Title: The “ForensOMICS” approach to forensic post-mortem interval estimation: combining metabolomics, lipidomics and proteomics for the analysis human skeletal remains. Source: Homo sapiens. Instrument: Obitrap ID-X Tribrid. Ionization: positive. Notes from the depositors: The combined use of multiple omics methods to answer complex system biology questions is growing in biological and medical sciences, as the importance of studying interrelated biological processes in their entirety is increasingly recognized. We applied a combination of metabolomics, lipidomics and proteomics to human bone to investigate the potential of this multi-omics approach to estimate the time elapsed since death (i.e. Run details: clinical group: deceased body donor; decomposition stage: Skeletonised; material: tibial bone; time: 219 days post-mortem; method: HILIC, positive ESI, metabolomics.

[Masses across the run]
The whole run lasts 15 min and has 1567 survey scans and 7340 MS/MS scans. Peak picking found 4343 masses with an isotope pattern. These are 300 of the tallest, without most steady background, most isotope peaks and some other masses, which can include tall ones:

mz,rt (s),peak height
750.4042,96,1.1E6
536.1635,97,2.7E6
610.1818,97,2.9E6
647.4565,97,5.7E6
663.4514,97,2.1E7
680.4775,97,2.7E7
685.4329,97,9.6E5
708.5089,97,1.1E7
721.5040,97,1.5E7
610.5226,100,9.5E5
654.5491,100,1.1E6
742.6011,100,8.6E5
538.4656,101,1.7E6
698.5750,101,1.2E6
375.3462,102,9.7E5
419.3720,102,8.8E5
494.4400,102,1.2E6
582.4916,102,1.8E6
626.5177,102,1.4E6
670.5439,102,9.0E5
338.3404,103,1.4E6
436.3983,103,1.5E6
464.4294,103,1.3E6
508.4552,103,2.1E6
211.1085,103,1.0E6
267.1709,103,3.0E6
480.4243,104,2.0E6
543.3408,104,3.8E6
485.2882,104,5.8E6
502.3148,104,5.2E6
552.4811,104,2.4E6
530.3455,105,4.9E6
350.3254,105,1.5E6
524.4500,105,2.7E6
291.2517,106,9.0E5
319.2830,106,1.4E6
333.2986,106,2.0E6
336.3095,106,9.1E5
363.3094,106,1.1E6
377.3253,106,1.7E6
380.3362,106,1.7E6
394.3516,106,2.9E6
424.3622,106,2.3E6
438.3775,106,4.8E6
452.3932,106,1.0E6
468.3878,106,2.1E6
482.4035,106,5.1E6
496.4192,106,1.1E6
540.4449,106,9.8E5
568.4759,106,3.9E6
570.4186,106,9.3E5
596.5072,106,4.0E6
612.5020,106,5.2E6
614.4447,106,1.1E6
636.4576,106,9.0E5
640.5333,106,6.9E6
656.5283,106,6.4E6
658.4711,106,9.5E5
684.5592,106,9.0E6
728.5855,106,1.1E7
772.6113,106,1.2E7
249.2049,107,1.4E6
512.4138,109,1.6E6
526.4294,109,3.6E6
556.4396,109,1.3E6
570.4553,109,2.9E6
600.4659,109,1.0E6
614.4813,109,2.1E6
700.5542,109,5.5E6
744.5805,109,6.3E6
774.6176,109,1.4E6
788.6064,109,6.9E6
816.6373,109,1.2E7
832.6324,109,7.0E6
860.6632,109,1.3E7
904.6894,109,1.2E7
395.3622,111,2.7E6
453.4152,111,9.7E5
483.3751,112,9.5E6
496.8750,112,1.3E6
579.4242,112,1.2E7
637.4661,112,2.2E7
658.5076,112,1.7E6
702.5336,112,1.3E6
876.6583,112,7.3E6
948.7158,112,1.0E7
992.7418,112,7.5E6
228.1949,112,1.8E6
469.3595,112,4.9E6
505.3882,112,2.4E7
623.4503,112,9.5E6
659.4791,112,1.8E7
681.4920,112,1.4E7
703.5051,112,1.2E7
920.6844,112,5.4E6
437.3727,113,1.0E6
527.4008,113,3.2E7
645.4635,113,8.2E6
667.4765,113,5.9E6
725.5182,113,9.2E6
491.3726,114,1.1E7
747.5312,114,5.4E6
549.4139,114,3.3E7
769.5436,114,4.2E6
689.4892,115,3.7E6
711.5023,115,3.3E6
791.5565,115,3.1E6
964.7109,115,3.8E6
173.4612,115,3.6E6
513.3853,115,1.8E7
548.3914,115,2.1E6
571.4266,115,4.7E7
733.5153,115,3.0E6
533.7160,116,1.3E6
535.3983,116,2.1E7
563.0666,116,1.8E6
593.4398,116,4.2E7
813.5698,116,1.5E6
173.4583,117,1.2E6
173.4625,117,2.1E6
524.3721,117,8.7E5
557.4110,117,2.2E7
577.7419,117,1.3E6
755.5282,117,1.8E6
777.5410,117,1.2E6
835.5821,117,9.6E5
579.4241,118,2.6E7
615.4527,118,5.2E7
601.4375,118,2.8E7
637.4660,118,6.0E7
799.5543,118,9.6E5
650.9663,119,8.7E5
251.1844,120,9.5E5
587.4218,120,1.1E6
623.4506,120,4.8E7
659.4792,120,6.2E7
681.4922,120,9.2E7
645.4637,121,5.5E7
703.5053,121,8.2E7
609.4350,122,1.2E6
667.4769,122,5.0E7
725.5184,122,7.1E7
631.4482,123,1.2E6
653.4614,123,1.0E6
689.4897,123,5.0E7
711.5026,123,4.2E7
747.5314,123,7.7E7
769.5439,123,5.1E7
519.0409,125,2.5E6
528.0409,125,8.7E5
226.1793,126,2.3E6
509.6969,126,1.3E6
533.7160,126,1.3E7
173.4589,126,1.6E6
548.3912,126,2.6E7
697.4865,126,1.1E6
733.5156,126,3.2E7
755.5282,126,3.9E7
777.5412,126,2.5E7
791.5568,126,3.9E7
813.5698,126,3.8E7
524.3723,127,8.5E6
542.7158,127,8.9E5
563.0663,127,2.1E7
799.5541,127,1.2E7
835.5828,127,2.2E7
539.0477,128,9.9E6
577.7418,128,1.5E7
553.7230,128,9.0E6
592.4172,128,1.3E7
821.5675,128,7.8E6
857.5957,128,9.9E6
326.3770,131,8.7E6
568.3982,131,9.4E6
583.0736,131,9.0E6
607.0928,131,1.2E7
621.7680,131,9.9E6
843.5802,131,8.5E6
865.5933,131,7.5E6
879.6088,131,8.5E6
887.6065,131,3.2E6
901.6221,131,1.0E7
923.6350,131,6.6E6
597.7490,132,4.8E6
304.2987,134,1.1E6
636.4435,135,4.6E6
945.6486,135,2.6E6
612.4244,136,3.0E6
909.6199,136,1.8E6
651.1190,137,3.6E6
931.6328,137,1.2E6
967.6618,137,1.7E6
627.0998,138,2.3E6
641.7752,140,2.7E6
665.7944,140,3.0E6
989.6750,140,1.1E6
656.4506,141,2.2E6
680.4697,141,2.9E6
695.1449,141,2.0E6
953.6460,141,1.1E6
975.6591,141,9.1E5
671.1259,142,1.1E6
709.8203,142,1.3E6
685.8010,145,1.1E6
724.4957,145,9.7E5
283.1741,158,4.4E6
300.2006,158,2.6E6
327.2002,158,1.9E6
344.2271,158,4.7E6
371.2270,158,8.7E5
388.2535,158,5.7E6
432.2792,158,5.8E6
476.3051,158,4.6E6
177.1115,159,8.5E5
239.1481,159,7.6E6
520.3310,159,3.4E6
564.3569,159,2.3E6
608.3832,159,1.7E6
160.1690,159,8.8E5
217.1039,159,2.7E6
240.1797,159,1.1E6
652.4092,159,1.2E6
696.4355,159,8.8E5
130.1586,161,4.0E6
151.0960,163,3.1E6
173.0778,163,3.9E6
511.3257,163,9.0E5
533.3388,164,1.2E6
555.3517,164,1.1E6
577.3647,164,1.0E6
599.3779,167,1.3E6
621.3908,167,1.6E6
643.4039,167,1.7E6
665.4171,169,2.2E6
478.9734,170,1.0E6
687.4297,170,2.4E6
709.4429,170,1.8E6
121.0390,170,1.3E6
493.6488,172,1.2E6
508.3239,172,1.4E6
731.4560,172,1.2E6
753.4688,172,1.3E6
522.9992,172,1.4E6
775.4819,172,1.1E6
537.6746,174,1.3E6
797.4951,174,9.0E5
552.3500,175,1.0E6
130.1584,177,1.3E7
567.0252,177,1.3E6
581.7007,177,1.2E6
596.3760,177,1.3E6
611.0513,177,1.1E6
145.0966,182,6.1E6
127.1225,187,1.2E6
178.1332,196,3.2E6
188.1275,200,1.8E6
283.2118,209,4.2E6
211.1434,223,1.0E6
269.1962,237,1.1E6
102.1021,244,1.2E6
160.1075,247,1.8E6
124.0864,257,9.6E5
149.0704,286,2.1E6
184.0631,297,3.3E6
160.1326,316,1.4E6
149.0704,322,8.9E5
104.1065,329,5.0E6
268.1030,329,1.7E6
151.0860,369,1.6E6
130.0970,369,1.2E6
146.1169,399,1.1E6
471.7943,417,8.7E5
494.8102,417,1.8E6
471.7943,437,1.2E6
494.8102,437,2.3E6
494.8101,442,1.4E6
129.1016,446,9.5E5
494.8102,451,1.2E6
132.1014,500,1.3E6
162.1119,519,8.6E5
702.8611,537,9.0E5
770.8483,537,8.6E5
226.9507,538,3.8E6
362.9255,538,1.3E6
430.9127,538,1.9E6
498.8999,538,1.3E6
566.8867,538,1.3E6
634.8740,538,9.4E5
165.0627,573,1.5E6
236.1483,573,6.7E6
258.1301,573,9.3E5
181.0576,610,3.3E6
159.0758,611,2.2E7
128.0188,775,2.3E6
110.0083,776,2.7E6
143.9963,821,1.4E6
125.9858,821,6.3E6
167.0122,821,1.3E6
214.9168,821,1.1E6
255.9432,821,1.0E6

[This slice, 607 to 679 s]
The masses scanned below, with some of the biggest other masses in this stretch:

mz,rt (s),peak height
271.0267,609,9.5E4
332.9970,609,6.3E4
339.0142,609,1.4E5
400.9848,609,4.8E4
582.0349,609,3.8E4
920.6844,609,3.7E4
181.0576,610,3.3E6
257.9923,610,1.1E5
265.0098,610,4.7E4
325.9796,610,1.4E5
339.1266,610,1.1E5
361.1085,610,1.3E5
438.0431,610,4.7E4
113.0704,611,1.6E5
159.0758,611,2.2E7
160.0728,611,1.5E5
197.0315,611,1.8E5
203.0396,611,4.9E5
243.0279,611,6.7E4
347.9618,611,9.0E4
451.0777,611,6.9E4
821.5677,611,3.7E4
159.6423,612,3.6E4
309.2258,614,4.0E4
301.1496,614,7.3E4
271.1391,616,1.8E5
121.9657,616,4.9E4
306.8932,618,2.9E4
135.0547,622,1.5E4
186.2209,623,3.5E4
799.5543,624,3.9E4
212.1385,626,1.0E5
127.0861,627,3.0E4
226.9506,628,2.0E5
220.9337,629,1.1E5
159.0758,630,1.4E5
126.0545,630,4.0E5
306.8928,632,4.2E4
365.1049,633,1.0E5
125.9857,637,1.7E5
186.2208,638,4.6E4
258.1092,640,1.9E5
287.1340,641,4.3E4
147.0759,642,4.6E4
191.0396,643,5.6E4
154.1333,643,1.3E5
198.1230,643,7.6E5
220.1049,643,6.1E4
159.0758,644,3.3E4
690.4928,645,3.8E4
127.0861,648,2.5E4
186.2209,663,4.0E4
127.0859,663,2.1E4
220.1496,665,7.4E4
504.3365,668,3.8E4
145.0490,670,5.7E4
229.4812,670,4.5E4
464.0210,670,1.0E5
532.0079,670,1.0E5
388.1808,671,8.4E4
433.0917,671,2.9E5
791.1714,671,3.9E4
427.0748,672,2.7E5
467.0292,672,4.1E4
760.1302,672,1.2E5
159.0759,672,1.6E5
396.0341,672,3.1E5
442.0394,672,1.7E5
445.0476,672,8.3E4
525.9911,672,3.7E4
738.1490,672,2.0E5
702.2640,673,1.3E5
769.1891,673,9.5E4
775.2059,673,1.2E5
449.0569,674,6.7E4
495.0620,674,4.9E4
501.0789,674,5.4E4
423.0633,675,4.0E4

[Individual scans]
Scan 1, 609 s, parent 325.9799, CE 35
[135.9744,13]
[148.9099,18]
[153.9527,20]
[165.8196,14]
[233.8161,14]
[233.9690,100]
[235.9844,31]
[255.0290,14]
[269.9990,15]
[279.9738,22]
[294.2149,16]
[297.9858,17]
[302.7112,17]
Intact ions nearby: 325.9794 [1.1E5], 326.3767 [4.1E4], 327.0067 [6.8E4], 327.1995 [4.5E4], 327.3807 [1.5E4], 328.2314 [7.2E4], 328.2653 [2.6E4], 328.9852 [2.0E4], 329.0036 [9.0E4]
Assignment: Reads as inorganic or metal-containing ion.

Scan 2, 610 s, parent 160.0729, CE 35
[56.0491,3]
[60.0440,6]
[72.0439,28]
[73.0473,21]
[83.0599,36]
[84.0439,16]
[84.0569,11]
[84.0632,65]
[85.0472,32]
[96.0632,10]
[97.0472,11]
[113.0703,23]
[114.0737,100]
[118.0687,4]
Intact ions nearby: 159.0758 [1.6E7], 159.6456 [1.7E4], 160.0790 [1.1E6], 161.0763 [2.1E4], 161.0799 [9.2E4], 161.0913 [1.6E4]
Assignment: Unknown. The spectrum may be mixed.

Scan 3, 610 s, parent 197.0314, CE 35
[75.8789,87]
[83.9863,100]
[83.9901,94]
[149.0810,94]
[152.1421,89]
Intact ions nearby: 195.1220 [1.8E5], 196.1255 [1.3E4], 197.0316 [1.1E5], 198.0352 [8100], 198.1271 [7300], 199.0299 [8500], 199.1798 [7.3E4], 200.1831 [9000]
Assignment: Composition C6H10KN2O3+; not identified further. This ion alone may not settle the call. Some main peaks are unassigned, so the spectrum may be mixed.

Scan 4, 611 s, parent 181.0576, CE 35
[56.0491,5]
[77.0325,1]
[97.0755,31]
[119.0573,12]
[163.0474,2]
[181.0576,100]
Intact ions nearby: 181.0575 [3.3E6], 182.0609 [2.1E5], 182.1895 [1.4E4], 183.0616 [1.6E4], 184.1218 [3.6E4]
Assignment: Elutes with scan 3, and the two masses fit one molecule, C6H10N2O3, as [M+K]+ there and [M+Na]+ here. So this ion is probably C6H10N2NaO3+.
Fragment ions: 181.0576 = C6H10N2NaO3+ (precursor); 163.0474 = C6H8N2NaO2+ (loss of H2O); 119.0573 = C5H8N2Na+ (loss of CH2O3); 97.0755 = C5H9N2+ (loss of CHNaO3); 56.0491 = C3H6N+
Ranked candidates for C6H10N2O3 [M+Na]+: (1,3-dimethyl-2H-imidazol-2-yl) hydrogen carbonate, CN1C=CN(C)C1OC(=O)O, p=0.11; CC1=NCCC(OC(=O)O)N1, p=0.06; not listed, p=0.83

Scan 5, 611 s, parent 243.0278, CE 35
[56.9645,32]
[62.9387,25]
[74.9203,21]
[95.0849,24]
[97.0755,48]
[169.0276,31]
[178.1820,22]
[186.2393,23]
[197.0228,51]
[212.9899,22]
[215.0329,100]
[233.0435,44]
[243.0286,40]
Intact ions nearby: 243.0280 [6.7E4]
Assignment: Best ion formula, uncertain: C13H7O5+. Some main peaks are unassigned, so the spectrum may be mixed.

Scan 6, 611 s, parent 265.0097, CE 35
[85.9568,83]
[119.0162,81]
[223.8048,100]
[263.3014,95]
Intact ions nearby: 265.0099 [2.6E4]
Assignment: Best ion formula, uncertain: C13H6NaO5+. This ion alone may not settle the call. Some main peaks are unassigned, so the spectrum may be mixed.

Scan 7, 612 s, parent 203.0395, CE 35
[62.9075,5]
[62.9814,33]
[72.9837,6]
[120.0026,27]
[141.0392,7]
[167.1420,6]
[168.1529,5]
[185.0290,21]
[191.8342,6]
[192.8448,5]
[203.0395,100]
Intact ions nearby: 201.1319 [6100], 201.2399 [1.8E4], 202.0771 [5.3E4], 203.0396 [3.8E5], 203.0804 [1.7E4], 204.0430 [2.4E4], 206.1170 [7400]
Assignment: Elutes with scan 3, and the two masses fit one molecule, C6H10N2O3, as [M+K]+ there and [M+2Na-H]+ here. From this scan alone: Losses from the precursor: H2O to 185.0290.

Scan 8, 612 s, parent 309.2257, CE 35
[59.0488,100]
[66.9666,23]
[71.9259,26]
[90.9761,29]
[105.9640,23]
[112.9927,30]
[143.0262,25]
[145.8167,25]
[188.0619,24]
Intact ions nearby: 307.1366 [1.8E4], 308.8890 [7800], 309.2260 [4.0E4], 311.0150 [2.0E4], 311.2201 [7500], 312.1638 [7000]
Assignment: Best ion formula, uncertain: C15H33O6+. A better scan would help confirm this. Some main peaks are unassigned, so the spectrum may be mixed.

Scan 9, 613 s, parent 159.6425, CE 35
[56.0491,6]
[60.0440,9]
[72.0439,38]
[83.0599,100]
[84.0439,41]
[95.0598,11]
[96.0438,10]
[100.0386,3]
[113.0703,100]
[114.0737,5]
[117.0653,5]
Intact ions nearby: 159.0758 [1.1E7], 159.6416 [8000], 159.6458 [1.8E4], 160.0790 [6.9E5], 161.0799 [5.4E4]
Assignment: No annotation. The spectrum may be mixed.

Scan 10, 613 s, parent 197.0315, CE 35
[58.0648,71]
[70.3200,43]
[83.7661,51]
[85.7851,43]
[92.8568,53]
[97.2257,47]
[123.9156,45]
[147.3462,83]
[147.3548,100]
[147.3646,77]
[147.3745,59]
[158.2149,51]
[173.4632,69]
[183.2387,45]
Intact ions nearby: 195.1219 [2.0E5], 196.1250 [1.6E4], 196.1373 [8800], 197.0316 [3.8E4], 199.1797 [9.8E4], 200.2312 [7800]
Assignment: Best ion formula, uncertain: C6H10KN2O3+. This ion alone may not settle the call. Some main peaks are unassigned, so the spectrum may be mixed.

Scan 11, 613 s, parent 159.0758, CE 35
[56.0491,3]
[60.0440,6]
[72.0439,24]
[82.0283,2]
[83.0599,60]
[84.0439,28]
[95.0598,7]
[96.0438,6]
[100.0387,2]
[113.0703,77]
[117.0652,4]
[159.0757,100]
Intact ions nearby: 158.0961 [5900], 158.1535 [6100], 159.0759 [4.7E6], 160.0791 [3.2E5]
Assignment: Appears at about the same time as scan 3, and together they fit one molecule, C6H10N2O3, as [M+K]+ there and [M+H]+ here. [M+H]+ of 5-hydroxyectoine (C6H10N2O3); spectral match. CC1=NC(C(=O)O)C(O)CN1.
Fragment ions: 159.0757 = C6H11N2O3+ (precursor); 117.0652 = C4H9N2O2+ (loss of C2H2O); 113.0703 = C5H9N2O+ (loss of CH2O2); 100.0387 = C4H6NO2+ (loss of C2H5NO); 96.0438 = C5H6NO+ (loss of CH5NO2); 95.0598 = C5H7N2+ (loss of CH2O2 + H2O); 84.0439 = C4H6NO+ (loss of C2H5NO2); 83.0599 = C4H7N2+ (loss of C2H4O3); 72.0439 = C3H6NO+ (loss of C3H5NO2); 60.0440 = C2H6NO+ (loss of C4H5NO2); 56.0491 = C3H6N+

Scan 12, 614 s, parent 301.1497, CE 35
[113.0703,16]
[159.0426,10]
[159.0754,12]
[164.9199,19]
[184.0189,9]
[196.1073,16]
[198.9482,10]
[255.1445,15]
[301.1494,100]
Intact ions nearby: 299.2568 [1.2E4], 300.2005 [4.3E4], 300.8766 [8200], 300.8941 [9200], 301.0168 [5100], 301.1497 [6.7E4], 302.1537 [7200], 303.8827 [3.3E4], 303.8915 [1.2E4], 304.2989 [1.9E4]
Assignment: Best ion formula, uncertain: C12H21N4O5+. A better scan would help confirm this.
Fragment ions: 301.1494 = C12H21N4O5+ (precursor); 255.1445 = C11H19N4O3+ (loss of CH2O2); 196.1073 = C9H14N3O2+; 159.0754 = C6H11N2O3+; 159.0426 = C10H7O2+; 113.0703 = C5H9N2O+

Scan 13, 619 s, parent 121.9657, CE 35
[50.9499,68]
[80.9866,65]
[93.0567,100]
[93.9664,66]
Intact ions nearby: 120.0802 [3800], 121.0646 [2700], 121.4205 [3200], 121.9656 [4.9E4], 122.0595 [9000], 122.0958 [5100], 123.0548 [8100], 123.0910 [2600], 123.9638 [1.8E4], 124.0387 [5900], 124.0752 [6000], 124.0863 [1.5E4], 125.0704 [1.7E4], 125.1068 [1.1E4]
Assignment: Reads as inorganic or metal-containing ion.

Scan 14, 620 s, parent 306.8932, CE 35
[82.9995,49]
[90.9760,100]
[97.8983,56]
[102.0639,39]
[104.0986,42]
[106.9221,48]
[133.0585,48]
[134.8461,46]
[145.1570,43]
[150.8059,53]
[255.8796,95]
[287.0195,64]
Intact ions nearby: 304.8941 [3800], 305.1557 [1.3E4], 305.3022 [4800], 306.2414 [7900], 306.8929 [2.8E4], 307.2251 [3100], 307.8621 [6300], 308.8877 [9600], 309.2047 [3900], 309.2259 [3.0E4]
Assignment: Reads as inorganic or metal-containing ion. A better scan would help confirm this.

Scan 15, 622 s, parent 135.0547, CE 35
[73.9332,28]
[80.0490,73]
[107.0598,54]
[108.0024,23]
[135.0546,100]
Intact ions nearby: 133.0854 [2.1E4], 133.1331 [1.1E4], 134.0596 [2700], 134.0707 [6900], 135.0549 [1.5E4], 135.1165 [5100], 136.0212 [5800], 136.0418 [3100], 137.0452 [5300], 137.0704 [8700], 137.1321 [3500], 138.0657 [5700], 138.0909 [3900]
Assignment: Ion C7H7N2O+, likely [M+H]+ of C7H6N2O; structure open.
Fragment ions: 135.0546 = C7H7N2O+ (precursor); 107.0598 = C6H7N2+ (loss of CO); 80.0490 = C5H6N+ (loss of C2HNO)
Ranked candidates for C7H6N2O [M+H]+: 4a,7a-dihydropyrrolo[3,4-b]pyridin-7-one, O=C1N=CC2C=CC=NC12, p=0.11; not listed, p=0.89

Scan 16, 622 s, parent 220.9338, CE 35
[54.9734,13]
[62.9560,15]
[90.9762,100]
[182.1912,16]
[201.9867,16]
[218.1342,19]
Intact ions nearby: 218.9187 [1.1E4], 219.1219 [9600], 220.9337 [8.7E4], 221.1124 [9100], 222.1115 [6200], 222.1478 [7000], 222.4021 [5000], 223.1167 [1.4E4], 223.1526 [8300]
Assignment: Reads as inorganic or metal-containing ion.

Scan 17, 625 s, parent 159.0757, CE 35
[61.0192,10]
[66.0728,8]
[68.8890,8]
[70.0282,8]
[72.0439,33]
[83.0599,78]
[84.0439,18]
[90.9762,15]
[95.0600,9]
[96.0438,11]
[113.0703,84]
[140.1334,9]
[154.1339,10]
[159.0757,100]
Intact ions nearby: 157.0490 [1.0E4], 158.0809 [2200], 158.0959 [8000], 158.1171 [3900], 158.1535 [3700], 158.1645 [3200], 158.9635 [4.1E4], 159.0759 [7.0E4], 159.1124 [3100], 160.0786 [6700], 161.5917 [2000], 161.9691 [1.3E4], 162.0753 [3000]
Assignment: Level 3: C6H10N2O3 | [M+H]+ | 5-hydroxyectoine or isomer | CC1=NC(C(=O)O)C(O)CN1.
Fragment ions: 159.0757 = C6H11N2O3+ (precursor); 113.0703 = C5H9N2O+ (loss of CH2O2); 96.0438 = C5H6NO+ (loss of CH5NO2); 95.0600 = C5H7N2+ (loss of CH2O2 + H2O); 84.0439 = C4H6NO+ (loss of C2H5NO2); 83.0599 = C4H7N2+ (loss of C2H4O3); 72.0439 = C3H6NO+ (loss of C3H5NO2)

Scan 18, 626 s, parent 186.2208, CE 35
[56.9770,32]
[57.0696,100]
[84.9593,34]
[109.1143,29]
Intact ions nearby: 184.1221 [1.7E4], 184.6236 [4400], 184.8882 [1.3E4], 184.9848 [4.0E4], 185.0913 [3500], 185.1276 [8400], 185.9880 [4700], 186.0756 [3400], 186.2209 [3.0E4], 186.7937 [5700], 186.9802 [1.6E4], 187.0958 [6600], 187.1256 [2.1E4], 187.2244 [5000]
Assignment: Composition C12H28N+; not identified further. Likely class: Organonitrogen compounds.
Fragment ions: 57.0696 = C4H9+

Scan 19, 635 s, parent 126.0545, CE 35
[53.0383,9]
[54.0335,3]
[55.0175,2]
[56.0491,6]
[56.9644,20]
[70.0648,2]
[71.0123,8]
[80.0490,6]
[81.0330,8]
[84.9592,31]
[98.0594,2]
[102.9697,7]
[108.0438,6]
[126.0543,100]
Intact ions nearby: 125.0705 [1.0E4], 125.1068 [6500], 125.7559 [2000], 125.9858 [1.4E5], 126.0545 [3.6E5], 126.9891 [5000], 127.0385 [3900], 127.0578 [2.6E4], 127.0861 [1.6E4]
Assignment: Ion C6H8NO2+, likely [M+H]+ of C6H7NO2; structure open.

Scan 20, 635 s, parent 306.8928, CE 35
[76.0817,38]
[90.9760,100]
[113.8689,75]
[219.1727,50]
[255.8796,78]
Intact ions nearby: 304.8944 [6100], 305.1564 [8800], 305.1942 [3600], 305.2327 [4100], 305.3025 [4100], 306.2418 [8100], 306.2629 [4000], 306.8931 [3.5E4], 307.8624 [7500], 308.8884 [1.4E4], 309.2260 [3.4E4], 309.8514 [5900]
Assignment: Reads as inorganic or metal-containing ion.

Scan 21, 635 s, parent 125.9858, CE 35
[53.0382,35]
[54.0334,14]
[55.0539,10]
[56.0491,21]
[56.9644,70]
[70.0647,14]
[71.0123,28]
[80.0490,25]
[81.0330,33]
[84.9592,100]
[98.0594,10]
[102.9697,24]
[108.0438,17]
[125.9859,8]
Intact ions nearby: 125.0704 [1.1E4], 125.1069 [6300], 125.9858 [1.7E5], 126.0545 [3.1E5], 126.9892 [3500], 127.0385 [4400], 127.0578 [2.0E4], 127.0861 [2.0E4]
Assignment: Not annotated. The spectrum may be mixed.

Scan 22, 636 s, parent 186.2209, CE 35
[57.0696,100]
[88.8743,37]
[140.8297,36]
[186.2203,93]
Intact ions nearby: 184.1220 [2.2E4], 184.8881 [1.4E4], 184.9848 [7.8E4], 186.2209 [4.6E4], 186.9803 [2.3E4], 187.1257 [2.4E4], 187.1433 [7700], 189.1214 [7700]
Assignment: Composition C12H28N+; not identified further. Likely class: Organonitrogen compounds.
Fragment ions: 186.2203 = C12H28N+ (precursor); 57.0696 = C4H9+

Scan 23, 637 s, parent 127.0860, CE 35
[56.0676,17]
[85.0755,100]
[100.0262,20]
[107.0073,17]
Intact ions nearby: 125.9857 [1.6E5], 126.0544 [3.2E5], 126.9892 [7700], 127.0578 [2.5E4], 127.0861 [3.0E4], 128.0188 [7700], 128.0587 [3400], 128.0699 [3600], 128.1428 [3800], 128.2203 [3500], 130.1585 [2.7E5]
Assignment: Ion C6H11N2O+, likely [M+H]+ of C6H10N2O; structure open.
Fragment ions: 85.0755 = C4H9N2+ (loss of C2H2O)

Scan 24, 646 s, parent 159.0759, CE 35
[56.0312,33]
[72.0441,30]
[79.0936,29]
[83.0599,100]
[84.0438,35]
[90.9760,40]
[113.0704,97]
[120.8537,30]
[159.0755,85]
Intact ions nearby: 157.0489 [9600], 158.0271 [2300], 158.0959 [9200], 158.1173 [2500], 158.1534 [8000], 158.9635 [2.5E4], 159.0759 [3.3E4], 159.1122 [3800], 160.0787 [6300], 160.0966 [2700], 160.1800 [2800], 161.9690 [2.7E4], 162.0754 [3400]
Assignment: Ion C6H11N2O3+, likely [M+H]+ of C6H10N2O3; structure open.
Fragment ions: 159.0755 = C6H11N2O3+ (precursor); 113.0704 = C5H9N2O+ (loss of CH2O2); 84.0438 = C4H6NO+ (loss of C2H5NO2); 83.0599 = C4H7N2+ (loss of C2H4O3); 72.0441 = C3H6NO+ (loss of C3H5NO2)
Ranked candidates for C6H10N2O3 [M+H]+: 5-hydroxyectoine, CC1=NC(C(=O)O)C(O)CN1, p=0.42; not listed, p=0.58

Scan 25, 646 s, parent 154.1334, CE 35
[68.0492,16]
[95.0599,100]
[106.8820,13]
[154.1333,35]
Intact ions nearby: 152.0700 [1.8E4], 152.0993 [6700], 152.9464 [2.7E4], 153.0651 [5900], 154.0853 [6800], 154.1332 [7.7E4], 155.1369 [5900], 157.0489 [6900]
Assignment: Composition C8H16N3+; not identified further. May be an in-source fragment.
Fragment ions: 154.1333 = C8H16N3+ (precursor); 95.0599 = C5H7N2+ (loss of C3H9N); 68.0492 = C4H6N+ (loss of C4H10N2)

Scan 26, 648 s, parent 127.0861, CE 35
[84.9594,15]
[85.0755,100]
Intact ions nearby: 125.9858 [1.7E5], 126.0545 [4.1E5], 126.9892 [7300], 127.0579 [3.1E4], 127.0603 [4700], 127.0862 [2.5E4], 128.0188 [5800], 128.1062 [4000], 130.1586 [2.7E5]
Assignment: Ion C6H11N2O+, likely [M+H]+ of C6H10N2O; structure open.
Fragment ions: 85.0755 = C4H9N2+ (loss of C2H2O)

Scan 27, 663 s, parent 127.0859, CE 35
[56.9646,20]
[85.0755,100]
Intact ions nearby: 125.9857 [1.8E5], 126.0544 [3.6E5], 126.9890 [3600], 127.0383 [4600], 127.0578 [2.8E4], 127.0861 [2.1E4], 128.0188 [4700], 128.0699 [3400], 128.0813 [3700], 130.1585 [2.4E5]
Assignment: Ion C6H11N2O+, likely [M+H]+ of C6H10N2O; structure open.
Fragment ions: 85.0755 = C4H9N2+ (loss of C2H2O)

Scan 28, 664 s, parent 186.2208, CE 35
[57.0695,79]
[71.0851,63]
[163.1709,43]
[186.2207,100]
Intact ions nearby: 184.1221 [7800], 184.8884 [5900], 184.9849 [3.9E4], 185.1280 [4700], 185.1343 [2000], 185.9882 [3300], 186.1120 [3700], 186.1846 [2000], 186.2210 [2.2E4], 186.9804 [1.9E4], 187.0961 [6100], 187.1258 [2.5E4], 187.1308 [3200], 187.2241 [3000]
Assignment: Composition C12H28N+; not identified further. Likely class: Organonitrogen compounds.
Fragment ions: 186.2207 = C12H28N+ (precursor); 71.0851 = C5H11+; 57.0695 = C4H9+

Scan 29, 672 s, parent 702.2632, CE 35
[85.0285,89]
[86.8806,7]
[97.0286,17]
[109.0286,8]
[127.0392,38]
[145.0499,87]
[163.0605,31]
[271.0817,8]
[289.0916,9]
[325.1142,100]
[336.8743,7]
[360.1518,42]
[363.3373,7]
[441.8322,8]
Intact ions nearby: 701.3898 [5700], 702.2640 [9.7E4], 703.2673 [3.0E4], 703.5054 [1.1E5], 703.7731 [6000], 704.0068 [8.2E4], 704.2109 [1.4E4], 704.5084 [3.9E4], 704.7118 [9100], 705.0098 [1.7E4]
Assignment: Composition C24H48NO22+; not identified further. This ion alone may not settle the call.
Fragment ions: 325.1142 = C15H19NO7+•; 127.0392 = C6H7O3+; 109.0286 = C6H5O2+; 97.0286 = C5H5O2+; 85.0285 = C4H5O2+

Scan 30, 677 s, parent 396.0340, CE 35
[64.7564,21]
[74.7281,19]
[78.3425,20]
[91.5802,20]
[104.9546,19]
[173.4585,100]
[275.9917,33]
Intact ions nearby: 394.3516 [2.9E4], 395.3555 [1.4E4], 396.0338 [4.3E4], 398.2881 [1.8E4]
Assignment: Reads as inorganic or metal-containing ion. A better scan would help confirm this.

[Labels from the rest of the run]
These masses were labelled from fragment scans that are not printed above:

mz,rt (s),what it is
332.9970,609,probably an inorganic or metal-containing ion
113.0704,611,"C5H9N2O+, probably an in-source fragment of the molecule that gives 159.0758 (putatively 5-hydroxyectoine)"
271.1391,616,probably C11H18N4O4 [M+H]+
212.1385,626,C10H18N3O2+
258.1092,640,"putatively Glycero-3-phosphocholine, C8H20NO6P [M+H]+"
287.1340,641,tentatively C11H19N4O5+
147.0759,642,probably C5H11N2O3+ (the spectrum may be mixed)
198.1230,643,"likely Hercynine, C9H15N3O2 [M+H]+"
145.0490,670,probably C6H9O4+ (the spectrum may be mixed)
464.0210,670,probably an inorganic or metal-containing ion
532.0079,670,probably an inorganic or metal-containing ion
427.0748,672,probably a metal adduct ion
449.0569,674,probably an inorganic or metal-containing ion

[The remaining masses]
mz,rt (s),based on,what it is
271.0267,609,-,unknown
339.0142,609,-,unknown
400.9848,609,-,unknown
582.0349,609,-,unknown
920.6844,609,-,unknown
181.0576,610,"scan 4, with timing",probably [M+Na]+ of the molecule that gives 159.0758 (putatively 5-hydroxyectoine)
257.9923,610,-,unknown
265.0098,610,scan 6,tentatively C13H6NaO5+ (the spectrum may be mixed)
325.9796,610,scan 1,probably an inorganic or metal-containing ion
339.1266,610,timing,probably [2M+Na]+ of the molecule that gives 159.0758 (putatively 5-hydroxyectoine)
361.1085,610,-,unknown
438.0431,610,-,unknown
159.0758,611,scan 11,"putatively 5-hydroxyectoine, C6H10N2O3 [M+H]+"
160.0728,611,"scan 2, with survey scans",probably an isotope peak of 159.0758
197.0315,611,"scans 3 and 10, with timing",probably [M+K]+ of the molecule that gives 159.0758 (putatively 5-hydroxyectoine)
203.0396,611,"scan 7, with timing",probably [M+2Na-H]+ of the molecule that gives 159.0758 (putatively 5-hydroxyectoine)
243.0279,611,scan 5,tentatively C13H7O5+ (the spectrum may be mixed)
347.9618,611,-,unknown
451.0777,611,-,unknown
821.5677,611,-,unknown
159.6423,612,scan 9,unknown
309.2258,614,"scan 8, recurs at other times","tentatively C15H33O6+ (the spectrum may be mixed) (perhaps background, or a peak's tail)"
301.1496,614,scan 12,tentatively C12H21N4O5+
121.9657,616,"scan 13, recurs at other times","probably an inorganic or metal-containing ion (perhaps background, or a peak's tail)"
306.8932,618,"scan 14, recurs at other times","probably an inorganic or metal-containing ion (perhaps background, or a peak's tail)"
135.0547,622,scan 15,probably C7H6N2O [M+H]+
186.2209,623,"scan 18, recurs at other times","C12H28N+ (perhaps background, or a peak's tail)"
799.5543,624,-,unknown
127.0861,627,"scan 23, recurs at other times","probably C6H10N2O [M+H]+ (perhaps background, or a peak's tail)"
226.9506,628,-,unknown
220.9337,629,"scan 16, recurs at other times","probably an inorganic or metal-containing ion (perhaps background, or a peak's tail)"
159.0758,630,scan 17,"tentatively 5-hydroxyectoine or an isomer, C6H10N2O3 [M+H]+"
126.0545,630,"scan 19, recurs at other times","probably C6H7NO2 [M+H]+ (perhaps background, or a peak's tail)"
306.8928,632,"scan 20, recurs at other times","probably an inorganic or metal-containing ion (perhaps background, or a peak's tail)"
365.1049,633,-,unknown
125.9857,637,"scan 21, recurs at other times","unknown (perhaps background, or a peak's tail)"
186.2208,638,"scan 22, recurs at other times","C12H28N+ (perhaps background, or a peak's tail)"
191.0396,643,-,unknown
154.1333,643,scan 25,C8H16N3+
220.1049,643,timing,probably [M+Na]+ of the molecule that gives 198.1230 (likely Hercynine)
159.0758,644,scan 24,probably C6H10N2O3 [M+H]+
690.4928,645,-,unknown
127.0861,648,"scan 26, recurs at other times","probably C6H10N2O [M+H]+ (perhaps background, or a peak's tail)"
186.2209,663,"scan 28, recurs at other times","C12H28N+ (perhaps background, or a peak's tail)"
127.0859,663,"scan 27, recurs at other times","probably C6H10N2O [M+H]+ (perhaps background, or a peak's tail)"
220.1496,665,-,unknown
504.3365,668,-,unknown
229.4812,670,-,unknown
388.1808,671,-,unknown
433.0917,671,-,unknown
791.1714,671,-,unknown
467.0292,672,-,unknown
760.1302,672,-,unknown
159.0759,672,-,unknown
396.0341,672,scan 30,probably an inorganic or metal-containing ion
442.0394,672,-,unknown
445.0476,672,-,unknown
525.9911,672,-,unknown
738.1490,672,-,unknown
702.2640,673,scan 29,probably C24H48NO22+
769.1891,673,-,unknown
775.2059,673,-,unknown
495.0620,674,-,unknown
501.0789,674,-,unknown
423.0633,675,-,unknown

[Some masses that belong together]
- At 611 s, 6 masses probably come from one molecule, putatively 5-hydroxyectoine (C6H10N2O3): 159.0758 [M+H]+, 181.0576 [M+Na]+, 197.0315 [M+K]+, 203.0396 [M+2Na-H]+, 339.1266 [2M+Na]+ and 113.0704 fragment.
- At 643 s, 2 masses probably come from one molecule, likely Hercynine (C9H15N3O2): 198.1230 [M+H]+ and 220.1049 [M+Na]+.